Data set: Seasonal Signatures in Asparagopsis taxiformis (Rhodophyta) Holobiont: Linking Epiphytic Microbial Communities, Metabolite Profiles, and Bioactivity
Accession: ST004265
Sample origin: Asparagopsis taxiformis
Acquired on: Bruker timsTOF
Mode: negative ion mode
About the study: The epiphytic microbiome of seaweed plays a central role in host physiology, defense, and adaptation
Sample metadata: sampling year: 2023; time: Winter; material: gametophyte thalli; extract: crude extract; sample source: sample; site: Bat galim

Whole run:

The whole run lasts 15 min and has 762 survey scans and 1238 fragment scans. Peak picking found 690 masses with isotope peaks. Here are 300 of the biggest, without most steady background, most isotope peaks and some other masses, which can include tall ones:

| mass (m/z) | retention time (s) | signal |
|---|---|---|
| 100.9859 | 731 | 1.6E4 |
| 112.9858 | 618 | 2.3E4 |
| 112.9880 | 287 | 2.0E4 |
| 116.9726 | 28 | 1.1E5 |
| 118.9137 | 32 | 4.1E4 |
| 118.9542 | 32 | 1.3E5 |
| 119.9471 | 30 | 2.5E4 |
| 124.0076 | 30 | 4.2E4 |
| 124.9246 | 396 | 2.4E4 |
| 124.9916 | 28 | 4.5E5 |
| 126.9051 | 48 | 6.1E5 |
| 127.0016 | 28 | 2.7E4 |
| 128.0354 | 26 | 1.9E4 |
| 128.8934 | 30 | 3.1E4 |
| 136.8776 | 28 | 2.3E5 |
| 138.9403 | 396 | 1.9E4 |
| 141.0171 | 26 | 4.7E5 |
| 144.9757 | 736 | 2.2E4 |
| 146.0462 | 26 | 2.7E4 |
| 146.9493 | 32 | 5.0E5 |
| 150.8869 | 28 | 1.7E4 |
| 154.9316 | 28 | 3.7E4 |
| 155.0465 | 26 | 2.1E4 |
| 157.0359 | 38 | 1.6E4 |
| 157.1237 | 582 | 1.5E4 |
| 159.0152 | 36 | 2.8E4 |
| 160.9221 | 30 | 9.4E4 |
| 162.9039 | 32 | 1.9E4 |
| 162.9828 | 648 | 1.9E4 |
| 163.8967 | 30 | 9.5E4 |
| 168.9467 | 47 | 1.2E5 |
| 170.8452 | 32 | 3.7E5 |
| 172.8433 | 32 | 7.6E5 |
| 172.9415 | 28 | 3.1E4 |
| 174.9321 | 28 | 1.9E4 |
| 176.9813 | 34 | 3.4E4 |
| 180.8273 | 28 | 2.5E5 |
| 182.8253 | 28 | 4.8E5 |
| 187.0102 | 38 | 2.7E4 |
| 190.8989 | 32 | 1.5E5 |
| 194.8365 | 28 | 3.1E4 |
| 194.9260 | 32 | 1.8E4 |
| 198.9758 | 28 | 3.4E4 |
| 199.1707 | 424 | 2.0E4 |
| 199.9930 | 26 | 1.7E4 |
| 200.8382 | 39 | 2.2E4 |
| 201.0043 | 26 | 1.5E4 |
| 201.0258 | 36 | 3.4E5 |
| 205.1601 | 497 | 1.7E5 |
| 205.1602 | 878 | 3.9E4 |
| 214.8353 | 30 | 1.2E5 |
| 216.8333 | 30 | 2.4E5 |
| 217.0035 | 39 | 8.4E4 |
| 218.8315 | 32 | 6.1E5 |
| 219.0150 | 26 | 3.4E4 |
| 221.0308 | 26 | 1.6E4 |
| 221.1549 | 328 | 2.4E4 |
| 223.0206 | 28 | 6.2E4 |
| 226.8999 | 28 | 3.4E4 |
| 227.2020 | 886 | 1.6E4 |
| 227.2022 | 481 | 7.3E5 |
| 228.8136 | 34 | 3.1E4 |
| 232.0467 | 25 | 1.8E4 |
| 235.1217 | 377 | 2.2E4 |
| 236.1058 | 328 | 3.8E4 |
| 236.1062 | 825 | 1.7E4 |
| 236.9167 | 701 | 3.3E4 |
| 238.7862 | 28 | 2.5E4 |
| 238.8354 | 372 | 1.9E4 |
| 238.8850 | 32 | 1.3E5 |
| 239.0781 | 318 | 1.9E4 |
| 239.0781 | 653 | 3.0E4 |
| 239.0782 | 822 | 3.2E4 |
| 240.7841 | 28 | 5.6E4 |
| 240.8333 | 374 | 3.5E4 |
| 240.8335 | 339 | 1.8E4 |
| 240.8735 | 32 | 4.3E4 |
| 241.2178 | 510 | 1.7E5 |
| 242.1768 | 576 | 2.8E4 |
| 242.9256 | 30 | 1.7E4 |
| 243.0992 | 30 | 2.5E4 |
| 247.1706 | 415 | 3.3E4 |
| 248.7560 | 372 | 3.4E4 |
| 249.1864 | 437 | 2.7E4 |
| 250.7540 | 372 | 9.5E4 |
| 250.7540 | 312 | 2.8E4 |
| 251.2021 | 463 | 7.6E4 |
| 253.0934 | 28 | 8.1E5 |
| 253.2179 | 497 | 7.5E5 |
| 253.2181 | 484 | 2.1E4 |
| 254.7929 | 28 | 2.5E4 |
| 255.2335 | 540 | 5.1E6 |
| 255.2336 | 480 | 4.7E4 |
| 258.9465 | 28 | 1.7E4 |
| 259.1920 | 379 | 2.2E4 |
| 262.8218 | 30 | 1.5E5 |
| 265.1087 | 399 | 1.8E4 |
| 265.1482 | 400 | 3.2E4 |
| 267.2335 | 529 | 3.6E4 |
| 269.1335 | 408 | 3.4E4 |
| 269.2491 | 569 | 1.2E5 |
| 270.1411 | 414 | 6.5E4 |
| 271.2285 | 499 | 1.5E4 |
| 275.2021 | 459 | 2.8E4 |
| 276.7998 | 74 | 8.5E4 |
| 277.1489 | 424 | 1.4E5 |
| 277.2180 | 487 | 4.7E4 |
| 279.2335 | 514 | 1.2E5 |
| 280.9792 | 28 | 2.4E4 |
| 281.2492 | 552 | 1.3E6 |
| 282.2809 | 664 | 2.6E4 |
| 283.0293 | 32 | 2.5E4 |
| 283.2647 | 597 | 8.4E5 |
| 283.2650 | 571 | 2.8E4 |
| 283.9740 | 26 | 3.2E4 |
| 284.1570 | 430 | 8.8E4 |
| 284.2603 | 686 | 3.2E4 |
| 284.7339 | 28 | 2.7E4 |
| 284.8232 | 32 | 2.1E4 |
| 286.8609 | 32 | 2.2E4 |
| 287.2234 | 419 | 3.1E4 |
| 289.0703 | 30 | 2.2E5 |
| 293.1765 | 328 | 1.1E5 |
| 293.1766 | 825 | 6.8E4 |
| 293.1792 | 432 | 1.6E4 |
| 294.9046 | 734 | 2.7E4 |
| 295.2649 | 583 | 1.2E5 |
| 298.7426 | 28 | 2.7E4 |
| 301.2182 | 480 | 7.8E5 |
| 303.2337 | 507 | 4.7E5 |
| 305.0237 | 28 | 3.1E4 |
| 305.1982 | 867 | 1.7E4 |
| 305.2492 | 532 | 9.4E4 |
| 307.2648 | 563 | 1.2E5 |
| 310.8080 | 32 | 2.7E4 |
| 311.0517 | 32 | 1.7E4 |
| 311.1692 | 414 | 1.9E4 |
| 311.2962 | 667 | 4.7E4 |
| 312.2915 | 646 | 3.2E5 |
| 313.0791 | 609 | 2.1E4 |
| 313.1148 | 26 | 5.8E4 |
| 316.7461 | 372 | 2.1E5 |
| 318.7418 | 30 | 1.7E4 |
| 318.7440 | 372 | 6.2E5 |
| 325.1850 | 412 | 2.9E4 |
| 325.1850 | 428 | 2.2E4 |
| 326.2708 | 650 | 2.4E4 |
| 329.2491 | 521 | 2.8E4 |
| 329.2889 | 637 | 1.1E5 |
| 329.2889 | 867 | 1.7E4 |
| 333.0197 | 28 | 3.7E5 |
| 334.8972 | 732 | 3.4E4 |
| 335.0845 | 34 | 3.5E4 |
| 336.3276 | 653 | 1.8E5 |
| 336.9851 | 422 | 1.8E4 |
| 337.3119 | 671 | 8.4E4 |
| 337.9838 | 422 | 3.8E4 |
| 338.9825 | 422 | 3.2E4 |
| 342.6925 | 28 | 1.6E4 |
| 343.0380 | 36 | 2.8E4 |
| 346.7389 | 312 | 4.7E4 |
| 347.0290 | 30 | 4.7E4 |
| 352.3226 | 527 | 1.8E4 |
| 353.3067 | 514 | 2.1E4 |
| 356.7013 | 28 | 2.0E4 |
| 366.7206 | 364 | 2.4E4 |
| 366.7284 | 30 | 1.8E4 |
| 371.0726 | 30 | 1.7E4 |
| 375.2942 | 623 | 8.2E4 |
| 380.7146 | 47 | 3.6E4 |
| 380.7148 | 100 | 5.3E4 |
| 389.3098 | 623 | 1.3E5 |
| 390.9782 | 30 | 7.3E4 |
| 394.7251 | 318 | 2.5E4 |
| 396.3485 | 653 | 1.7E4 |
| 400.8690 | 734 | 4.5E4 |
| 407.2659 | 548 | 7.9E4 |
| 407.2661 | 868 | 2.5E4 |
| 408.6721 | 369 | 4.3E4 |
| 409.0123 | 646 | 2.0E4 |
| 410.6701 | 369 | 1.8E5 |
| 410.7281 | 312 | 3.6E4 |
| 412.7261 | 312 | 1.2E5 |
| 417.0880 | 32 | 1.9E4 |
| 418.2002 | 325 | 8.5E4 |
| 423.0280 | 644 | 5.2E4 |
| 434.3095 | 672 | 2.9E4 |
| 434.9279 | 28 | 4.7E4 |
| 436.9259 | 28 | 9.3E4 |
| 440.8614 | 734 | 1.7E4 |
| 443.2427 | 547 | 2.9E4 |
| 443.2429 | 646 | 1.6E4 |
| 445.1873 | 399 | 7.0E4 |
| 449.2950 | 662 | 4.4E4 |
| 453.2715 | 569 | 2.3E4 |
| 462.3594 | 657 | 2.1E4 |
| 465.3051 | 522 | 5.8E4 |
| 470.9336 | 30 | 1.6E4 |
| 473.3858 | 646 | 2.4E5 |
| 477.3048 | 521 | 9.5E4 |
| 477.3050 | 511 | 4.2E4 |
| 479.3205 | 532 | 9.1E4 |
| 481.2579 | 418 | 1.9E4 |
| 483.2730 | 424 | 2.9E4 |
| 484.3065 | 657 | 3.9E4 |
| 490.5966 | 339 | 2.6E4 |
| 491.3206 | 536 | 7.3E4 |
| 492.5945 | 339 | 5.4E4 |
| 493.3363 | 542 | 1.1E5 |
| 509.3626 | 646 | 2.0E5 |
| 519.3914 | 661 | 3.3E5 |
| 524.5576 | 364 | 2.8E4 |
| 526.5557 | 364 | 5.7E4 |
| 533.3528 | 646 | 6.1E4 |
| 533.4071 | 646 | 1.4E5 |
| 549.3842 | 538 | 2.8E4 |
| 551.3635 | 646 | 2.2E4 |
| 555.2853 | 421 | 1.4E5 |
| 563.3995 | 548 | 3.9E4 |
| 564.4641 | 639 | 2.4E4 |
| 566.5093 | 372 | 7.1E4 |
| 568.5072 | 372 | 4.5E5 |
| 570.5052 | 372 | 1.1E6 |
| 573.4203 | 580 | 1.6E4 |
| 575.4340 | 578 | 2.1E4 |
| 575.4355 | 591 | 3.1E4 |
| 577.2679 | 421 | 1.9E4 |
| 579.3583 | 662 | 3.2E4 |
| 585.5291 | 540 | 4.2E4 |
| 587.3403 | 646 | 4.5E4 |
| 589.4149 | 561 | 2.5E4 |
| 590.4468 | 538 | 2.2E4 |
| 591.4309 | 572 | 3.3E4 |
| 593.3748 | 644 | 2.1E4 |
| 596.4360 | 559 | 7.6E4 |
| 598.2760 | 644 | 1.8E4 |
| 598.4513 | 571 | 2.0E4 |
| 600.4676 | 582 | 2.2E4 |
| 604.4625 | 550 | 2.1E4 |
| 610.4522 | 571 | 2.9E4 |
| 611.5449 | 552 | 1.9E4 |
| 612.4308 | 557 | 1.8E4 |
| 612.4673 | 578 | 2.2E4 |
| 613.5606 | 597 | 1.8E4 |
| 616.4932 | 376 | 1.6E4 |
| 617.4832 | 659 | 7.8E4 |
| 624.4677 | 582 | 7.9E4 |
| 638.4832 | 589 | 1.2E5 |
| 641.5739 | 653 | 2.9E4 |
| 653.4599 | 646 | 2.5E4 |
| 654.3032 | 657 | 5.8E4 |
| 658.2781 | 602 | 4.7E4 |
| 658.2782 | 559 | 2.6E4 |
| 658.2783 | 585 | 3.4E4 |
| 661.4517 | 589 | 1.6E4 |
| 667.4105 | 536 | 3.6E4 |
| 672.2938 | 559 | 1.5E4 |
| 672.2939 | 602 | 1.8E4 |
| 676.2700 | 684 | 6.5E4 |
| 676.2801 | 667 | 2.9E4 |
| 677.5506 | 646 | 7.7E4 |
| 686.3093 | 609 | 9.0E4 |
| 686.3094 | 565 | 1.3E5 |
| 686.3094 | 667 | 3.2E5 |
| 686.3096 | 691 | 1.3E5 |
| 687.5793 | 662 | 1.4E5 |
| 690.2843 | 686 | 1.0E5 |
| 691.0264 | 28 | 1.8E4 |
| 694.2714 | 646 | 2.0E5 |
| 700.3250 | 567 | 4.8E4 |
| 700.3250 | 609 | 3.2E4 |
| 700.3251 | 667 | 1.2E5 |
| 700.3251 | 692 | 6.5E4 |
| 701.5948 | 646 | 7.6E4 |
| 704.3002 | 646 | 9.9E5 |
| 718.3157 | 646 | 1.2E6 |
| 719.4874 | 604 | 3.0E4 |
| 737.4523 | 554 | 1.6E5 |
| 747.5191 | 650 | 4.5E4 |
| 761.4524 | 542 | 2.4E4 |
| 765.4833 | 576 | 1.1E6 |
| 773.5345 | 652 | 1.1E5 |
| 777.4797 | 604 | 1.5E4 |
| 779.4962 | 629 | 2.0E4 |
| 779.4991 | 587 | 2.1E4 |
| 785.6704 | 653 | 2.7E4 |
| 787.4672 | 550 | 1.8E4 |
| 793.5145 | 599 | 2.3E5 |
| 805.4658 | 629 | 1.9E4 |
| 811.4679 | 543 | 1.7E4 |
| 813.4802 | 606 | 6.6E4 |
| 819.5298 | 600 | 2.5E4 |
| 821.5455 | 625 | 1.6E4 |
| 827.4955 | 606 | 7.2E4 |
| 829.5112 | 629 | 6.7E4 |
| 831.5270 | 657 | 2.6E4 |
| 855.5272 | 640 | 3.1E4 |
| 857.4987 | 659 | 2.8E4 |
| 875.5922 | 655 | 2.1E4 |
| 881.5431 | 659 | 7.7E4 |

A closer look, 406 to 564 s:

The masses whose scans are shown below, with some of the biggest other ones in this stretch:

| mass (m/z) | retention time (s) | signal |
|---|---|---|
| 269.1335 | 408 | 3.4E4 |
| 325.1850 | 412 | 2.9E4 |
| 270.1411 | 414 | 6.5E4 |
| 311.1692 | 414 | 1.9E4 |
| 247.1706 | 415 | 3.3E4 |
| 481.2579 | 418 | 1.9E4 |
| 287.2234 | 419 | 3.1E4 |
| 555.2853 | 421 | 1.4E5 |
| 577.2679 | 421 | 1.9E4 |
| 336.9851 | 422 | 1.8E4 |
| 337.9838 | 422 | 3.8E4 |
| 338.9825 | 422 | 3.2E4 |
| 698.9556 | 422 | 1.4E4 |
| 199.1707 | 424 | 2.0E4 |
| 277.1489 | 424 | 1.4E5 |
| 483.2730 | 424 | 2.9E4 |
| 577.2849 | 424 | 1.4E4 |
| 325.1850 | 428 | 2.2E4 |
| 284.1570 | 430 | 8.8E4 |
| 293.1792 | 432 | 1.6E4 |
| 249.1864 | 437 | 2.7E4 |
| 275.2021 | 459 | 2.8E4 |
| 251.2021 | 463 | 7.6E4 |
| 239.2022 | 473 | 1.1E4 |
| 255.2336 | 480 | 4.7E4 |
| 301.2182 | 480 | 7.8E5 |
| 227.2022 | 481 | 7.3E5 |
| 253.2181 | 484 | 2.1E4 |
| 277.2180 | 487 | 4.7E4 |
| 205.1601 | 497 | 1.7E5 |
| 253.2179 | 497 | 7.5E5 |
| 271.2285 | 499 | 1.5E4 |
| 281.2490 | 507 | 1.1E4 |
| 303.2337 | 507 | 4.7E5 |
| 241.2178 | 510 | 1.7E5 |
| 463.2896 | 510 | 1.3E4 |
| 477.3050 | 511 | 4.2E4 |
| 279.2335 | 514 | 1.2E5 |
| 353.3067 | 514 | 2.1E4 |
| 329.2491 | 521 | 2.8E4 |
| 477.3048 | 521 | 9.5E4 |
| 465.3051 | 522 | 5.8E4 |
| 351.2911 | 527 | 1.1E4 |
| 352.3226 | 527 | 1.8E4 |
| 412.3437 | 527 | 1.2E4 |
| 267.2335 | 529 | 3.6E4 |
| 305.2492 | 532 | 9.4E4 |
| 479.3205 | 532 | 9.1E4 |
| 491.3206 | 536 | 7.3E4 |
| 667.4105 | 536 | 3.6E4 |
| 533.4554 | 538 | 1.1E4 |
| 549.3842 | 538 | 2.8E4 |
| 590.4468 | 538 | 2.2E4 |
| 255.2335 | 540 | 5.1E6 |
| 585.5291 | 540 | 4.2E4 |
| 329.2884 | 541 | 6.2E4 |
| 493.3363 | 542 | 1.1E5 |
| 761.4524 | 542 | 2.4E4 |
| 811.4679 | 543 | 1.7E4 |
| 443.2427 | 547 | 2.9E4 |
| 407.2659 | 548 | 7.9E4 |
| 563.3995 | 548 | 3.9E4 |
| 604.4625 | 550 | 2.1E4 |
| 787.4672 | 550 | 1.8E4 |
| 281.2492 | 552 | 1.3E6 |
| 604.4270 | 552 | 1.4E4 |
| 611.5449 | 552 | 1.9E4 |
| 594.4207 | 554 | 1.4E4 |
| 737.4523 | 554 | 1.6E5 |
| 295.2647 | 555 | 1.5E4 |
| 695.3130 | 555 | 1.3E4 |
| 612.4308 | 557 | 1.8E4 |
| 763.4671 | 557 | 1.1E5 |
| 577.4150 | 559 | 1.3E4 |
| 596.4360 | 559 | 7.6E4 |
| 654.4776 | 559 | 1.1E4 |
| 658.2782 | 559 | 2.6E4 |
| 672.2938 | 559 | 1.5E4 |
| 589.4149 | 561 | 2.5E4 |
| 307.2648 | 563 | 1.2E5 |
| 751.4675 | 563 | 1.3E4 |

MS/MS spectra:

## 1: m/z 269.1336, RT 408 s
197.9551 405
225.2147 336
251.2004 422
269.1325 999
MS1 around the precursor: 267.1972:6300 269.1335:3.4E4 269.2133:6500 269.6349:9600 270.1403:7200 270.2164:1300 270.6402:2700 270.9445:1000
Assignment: Reads as multiply charged ion. Another ion of the same compound would help confirm this. (p = 0.90)

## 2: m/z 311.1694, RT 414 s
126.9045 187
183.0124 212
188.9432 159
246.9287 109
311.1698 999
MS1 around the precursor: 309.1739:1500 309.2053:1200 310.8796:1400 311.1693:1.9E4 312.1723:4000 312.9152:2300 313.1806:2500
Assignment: Ion C17H27O3S-, likely [M-H]- of C17H28O3S; structure open.

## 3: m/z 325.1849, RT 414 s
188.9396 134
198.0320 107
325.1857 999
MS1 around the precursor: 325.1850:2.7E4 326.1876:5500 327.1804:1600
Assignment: Tentative composition C18H29O3S-. This scan alone may not settle the call.

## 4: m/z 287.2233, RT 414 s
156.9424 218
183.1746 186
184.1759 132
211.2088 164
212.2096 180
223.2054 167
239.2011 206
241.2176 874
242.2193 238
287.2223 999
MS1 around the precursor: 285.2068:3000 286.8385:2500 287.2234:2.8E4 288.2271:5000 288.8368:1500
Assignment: Ion formula C16H31O4-; adduct and structure open. This scan alone may not settle the call. (p = 0.98).
Fragment ions:
  287.2223 C16H31O4- precursor
  241.2176 C15H29O2-
  239.2011 C15H27O2-
  183.1746 C12H23O-

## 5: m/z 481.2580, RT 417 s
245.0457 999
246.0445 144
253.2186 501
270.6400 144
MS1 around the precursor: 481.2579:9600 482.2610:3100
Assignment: Ion formula C22H42O9P-; adduct and structure open.

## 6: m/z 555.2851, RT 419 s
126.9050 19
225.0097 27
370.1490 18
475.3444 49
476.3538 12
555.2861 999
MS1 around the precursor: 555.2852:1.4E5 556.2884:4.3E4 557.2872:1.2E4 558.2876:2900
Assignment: Ion formula C25H47O11S-; adduct and structure open. This scan alone may not settle the call.

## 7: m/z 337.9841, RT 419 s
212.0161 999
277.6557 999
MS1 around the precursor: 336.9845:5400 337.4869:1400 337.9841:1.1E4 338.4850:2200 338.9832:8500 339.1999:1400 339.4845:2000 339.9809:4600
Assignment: Reads as multiply charged ion. Another ion of the same compound would help confirm this. (p = 0.90)

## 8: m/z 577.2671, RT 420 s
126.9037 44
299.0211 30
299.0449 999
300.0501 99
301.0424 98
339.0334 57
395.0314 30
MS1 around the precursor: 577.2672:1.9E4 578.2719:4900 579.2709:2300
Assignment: Tentatively the lipid SQMG 16:0 (C25H48O11S, [M+Na-2H]-). Another ion of the same compound would help confirm this. (p = 0.67).
Fragment ions:
  299.0449 C9H15O9S-

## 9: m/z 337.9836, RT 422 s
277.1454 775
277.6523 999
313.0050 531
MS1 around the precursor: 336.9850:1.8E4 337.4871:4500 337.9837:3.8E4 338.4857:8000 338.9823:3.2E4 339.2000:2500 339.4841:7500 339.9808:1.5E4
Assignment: Reads as multiply charged ion. Another ion of the same compound would help confirm this. (p = 0.90)

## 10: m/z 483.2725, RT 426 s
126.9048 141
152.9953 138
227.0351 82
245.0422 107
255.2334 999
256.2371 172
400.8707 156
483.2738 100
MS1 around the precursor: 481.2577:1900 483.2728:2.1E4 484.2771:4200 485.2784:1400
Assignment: Lipid: LPG 16:0 (C22H45O9P, [M-H]-).
Fragment ions:
  483.2738 C22H44O9P- precursor
  255.2334 C16H31O2-
  152.9953 C3H6O5P-

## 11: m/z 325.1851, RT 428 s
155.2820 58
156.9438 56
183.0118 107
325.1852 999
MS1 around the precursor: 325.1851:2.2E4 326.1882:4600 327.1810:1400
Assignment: Ion formula C18H29O3S-; adduct and structure open. This scan alone may not settle the call.

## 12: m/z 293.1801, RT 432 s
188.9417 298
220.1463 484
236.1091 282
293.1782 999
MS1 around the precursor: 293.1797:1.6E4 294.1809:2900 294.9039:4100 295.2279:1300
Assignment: Ion formula C14H29O4S-; adduct and structure open. This scan alone may not settle the call.

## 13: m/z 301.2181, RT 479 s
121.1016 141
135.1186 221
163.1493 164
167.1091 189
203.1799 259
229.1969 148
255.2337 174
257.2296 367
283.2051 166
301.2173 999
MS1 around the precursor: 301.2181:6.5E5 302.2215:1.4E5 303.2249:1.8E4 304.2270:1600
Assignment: Ion formula C20H29O2-; adduct and structure open. This scan alone may not settle the call.

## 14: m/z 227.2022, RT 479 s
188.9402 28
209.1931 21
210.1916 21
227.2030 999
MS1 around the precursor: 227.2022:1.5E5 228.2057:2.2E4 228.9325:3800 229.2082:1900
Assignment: Ion formula C14H27O2-; adduct and structure open. This scan alone may not settle the call.

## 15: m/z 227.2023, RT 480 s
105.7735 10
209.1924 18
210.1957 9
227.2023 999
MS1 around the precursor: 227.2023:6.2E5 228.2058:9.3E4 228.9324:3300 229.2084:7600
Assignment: Ion formula C14H27O2-; adduct and structure open. This scan alone may not settle the call.

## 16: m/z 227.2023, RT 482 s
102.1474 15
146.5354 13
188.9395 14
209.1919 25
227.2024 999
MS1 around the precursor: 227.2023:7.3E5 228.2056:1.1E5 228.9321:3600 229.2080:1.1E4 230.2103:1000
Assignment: Ion C14H27O2-, likely [M-H]- of C14H28O2; structure open.

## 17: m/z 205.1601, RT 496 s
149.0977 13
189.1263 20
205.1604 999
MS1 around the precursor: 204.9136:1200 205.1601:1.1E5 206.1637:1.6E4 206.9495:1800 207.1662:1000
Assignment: Ion formula C14H21O-; adduct and structure open. This scan alone may not settle the call.

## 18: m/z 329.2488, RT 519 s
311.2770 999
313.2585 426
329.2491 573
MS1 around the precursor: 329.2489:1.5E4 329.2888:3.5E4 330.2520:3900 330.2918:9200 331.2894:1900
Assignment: Tentative composition C22H33O2-. This scan alone may not settle the call. The spectrum may be mixed.

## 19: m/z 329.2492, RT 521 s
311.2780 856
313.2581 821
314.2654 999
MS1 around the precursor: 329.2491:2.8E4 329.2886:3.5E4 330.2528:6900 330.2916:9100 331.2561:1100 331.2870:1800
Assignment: Tentative composition C22H33O2-. The spectrum may be mixed.

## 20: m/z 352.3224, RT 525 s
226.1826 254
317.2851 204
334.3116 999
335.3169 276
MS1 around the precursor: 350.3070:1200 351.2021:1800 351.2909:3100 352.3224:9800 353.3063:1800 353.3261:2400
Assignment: Ion C22H42NO2-, likely [M-H]- of C22H43NO2; structure open. (p = 0.90).
Fragment ions:
  334.3116 C22H40NO-
  317.2851 C22H37O-

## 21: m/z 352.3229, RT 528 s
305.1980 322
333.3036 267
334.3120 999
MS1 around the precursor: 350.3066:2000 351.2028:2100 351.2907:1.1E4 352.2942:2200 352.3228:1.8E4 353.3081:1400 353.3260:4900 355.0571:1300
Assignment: Tentative composition C22H42NO2-. (p = 0.89).
Fragment ions:
  334.3120 C22H40NO-
  333.3036 C22H39NO-•

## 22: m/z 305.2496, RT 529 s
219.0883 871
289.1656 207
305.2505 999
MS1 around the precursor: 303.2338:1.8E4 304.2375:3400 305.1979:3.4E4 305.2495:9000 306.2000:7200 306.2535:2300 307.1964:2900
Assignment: Tentative composition C20H33O2-. This scan alone may not settle the call. The spectrum may be mixed.

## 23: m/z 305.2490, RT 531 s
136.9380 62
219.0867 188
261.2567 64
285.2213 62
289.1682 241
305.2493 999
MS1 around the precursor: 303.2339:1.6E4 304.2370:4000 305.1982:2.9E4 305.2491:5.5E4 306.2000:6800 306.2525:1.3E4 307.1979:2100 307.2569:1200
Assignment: Ion C20H33O2-, likely [M-H]- of C20H34O2; structure open.

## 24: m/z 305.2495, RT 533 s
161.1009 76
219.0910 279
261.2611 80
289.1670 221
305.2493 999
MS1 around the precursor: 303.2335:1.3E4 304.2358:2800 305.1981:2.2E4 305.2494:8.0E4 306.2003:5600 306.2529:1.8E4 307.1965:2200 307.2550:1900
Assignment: Tentative composition C20H33O2-.

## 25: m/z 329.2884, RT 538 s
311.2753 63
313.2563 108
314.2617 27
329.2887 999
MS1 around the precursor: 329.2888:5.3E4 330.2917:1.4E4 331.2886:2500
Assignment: Tentative composition C20H41OS-. This scan alone may not settle the call. (p = 0.79).
Fragment ions:
  329.2887 C20H41OS- precursor
  313.2563 C19H37OS-

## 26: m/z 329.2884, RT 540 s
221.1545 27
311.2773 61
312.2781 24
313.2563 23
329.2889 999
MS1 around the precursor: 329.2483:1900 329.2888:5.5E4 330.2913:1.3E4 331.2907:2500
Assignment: Tentative composition C20H41OS-. This scan alone may not settle the call. (p = 0.79).
Fragment ions:
  329.2889 C20H41OS- precursor
  313.2563 C19H37OS-
  311.2773 C20H39S-

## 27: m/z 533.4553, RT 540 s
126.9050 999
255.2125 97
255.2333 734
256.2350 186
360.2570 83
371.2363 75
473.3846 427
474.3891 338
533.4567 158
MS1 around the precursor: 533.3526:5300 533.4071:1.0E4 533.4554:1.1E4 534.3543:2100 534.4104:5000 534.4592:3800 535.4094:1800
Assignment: Ion formula C32H62NaO4-; adduct and structure open. Another ion of the same compound would help confirm this. Some main peaks are unassigned, so the spectrum may be mixed. The spectrum may be mixed.

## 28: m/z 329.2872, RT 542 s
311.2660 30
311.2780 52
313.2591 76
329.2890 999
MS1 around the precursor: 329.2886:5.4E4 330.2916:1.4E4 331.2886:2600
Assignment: Tentative composition C20H41OS-. This scan alone may not settle the call.

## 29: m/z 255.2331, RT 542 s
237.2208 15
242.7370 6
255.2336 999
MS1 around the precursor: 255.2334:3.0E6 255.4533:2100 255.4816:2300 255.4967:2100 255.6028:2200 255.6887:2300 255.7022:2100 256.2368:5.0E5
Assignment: Ion formula C16H31O2-; adduct and structure open. This scan alone may not settle the call.

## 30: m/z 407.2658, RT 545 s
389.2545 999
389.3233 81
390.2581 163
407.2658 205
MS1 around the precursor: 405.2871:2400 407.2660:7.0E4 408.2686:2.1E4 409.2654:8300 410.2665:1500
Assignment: Tentative composition C20H39O8-. (p = 0.51).
Fragment ions:
  407.2658 C20H39O8- precursor
  389.2545 C20H37O7-

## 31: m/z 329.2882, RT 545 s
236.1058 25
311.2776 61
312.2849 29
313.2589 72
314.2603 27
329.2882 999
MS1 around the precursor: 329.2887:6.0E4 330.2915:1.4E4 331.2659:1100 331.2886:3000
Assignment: Tentative composition C20H41OS-. This scan alone may not settle the call.

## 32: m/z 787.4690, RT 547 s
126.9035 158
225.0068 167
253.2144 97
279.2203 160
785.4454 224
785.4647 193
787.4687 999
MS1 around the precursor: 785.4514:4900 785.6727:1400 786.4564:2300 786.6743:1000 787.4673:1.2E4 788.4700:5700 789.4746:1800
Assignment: [M-H]- of SQDG 32:3, C41H72O12S (rule-based lipid annotation).
Fragment ions:
  787.4687 C41H71O12S- precursor
  225.0068 C6H9O7S-

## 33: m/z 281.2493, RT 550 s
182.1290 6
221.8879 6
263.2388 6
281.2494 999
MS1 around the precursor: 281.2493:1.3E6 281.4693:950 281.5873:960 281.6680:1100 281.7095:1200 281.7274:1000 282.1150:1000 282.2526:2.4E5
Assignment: Ion formula C18H33O2-; adduct and structure open.

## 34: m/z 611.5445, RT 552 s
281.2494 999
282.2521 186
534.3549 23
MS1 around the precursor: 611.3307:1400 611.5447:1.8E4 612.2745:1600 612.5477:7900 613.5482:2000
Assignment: Candidate ion formulas, none certain: C38H75O3S- 0.13.

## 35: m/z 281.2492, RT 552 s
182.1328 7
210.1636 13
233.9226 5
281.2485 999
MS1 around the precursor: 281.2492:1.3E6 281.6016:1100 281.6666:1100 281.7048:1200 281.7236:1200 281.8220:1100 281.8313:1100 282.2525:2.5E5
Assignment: Ion C18H33O2-, likely [M-H]- of C18H34O2; structure open. (p = 0.75) Class: Fatty Acyls. This scan alone may not settle the call.

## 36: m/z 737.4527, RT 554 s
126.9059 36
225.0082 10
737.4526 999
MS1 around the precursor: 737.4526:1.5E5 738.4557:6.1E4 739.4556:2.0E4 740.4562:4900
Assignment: Tentative composition C37H69O12S-. This scan alone may not settle the call.

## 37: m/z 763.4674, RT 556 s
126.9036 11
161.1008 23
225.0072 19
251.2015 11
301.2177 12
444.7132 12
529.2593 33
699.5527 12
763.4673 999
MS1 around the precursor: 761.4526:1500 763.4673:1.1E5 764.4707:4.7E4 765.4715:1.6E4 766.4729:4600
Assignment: Level 3: SQDG 30:1 | C39H72O12S | [M-H]-.
Fragment ions:
  763.4673 C39H71O12S- precursor
  301.2177 C20H29O2-
  251.2015 C16H27O2-
  225.0072 C6H9O7S-
  161.1008 C8H17OS-

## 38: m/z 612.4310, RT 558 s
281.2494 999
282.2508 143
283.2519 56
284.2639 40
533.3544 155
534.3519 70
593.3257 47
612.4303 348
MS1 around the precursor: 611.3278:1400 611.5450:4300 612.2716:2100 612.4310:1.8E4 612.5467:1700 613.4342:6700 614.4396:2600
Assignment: Ion C32H63NNaO6S-, likely [M+Na-2H]- of C32H65NO6S; structure open. Another ion of the same compound would help confirm this. (p = 0.70).
Fragment ions:
  612.4303 C32H63NNaO6S- precursor
  281.2494 C18H33O2-

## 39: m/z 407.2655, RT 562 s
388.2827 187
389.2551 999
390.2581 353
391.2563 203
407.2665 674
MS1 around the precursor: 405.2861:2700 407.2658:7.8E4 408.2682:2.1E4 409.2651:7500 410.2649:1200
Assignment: Tentative composition C20H39O8-. This scan alone may not settle the call. (p = 0.79).
Fragment ions:
  407.2665 C20H39O8- precursor
  389.2551 C20H37O7-

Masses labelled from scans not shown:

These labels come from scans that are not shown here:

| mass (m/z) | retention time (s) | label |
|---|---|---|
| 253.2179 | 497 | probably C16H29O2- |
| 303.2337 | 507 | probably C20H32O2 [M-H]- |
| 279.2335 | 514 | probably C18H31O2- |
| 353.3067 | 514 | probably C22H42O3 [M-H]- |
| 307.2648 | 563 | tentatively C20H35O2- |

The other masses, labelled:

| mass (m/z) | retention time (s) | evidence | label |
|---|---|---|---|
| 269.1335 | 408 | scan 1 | probably a multiply charged ion |
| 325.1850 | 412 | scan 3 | tentatively C18H29O3S- |
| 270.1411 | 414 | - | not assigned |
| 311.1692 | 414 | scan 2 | probably C17H28O3S [M-H]- |
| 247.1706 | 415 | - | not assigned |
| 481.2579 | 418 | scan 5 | probably C22H42O9P- |
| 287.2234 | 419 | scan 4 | probably C16H31O4- |
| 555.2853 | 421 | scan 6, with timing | probably [M-H]- of the molecule that gives 577.2679 (tentatively SQMG 16:0) |
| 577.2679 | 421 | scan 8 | tentatively SQMG 16:0, C25H48O11S [M+Na-2H]- |
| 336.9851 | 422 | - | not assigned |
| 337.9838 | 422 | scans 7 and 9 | probably a multiply charged ion |
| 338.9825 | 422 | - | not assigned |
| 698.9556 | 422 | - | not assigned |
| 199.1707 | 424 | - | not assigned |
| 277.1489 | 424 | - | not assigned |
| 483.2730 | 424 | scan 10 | LPG 16:0, C22H45O9P [M-H]- |
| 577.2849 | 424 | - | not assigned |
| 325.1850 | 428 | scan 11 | probably C18H29O3S- |
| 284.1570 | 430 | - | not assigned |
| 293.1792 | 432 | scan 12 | probably C14H29O4S- |
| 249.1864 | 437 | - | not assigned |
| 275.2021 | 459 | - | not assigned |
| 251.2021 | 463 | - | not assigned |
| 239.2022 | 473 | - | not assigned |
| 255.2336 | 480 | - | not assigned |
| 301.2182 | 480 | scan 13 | probably C20H29O2- |
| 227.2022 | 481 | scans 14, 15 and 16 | probably C14H28O2 [M-H]- |
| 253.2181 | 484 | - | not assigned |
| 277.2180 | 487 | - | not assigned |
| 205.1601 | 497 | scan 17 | probably C14H21O- |
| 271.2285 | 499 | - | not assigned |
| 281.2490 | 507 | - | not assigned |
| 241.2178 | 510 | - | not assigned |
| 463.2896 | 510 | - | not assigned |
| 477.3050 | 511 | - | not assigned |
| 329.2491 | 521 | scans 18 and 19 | tentatively C22H33O2- (the spectrum may be mixed) |
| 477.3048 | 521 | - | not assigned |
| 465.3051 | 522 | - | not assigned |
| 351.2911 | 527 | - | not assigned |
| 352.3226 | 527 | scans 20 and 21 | probably C22H43NO2 [M-H]- |
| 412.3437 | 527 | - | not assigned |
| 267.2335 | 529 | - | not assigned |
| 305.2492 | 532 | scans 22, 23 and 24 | probably C20H34O2 [M-H]- |
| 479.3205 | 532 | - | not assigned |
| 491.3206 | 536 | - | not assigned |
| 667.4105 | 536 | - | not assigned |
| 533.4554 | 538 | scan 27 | probably C32H62NaO4- (the spectrum may be mixed) |
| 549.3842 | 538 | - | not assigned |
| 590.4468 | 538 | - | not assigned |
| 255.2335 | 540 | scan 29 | probably C16H31O2- |
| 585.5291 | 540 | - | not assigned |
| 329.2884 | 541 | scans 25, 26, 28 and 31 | tentatively C20H41OS- |
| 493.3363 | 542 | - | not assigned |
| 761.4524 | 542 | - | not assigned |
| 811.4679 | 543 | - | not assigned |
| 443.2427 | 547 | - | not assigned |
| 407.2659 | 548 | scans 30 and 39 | tentatively C20H39O8- |
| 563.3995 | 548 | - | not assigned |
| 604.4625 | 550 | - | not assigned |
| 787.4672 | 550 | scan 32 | SQDG 32:3, C41H72O12S [M-H]- |
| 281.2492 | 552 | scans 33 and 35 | probably C18H34O2 [M-H]- |
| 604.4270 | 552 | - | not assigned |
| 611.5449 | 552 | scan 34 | not assigned |
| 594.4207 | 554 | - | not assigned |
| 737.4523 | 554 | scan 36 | tentatively C37H69O12S- |
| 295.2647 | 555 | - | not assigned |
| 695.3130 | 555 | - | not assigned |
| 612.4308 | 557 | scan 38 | probably C32H65NO6S [M+Na-2H]- |
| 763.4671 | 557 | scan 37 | SQDG 30:1, C39H72O12S [M-H]- |
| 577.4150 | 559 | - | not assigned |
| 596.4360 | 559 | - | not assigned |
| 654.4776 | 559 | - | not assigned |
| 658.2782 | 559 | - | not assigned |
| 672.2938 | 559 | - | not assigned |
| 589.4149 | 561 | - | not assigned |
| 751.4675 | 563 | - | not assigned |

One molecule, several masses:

- At 421 s, 2 masses probably come from one molecule, tentatively SQMG 16:0 (C25H48O11S): 577.2679 [M+Na-2H]- and 555.2853 [M-H]-.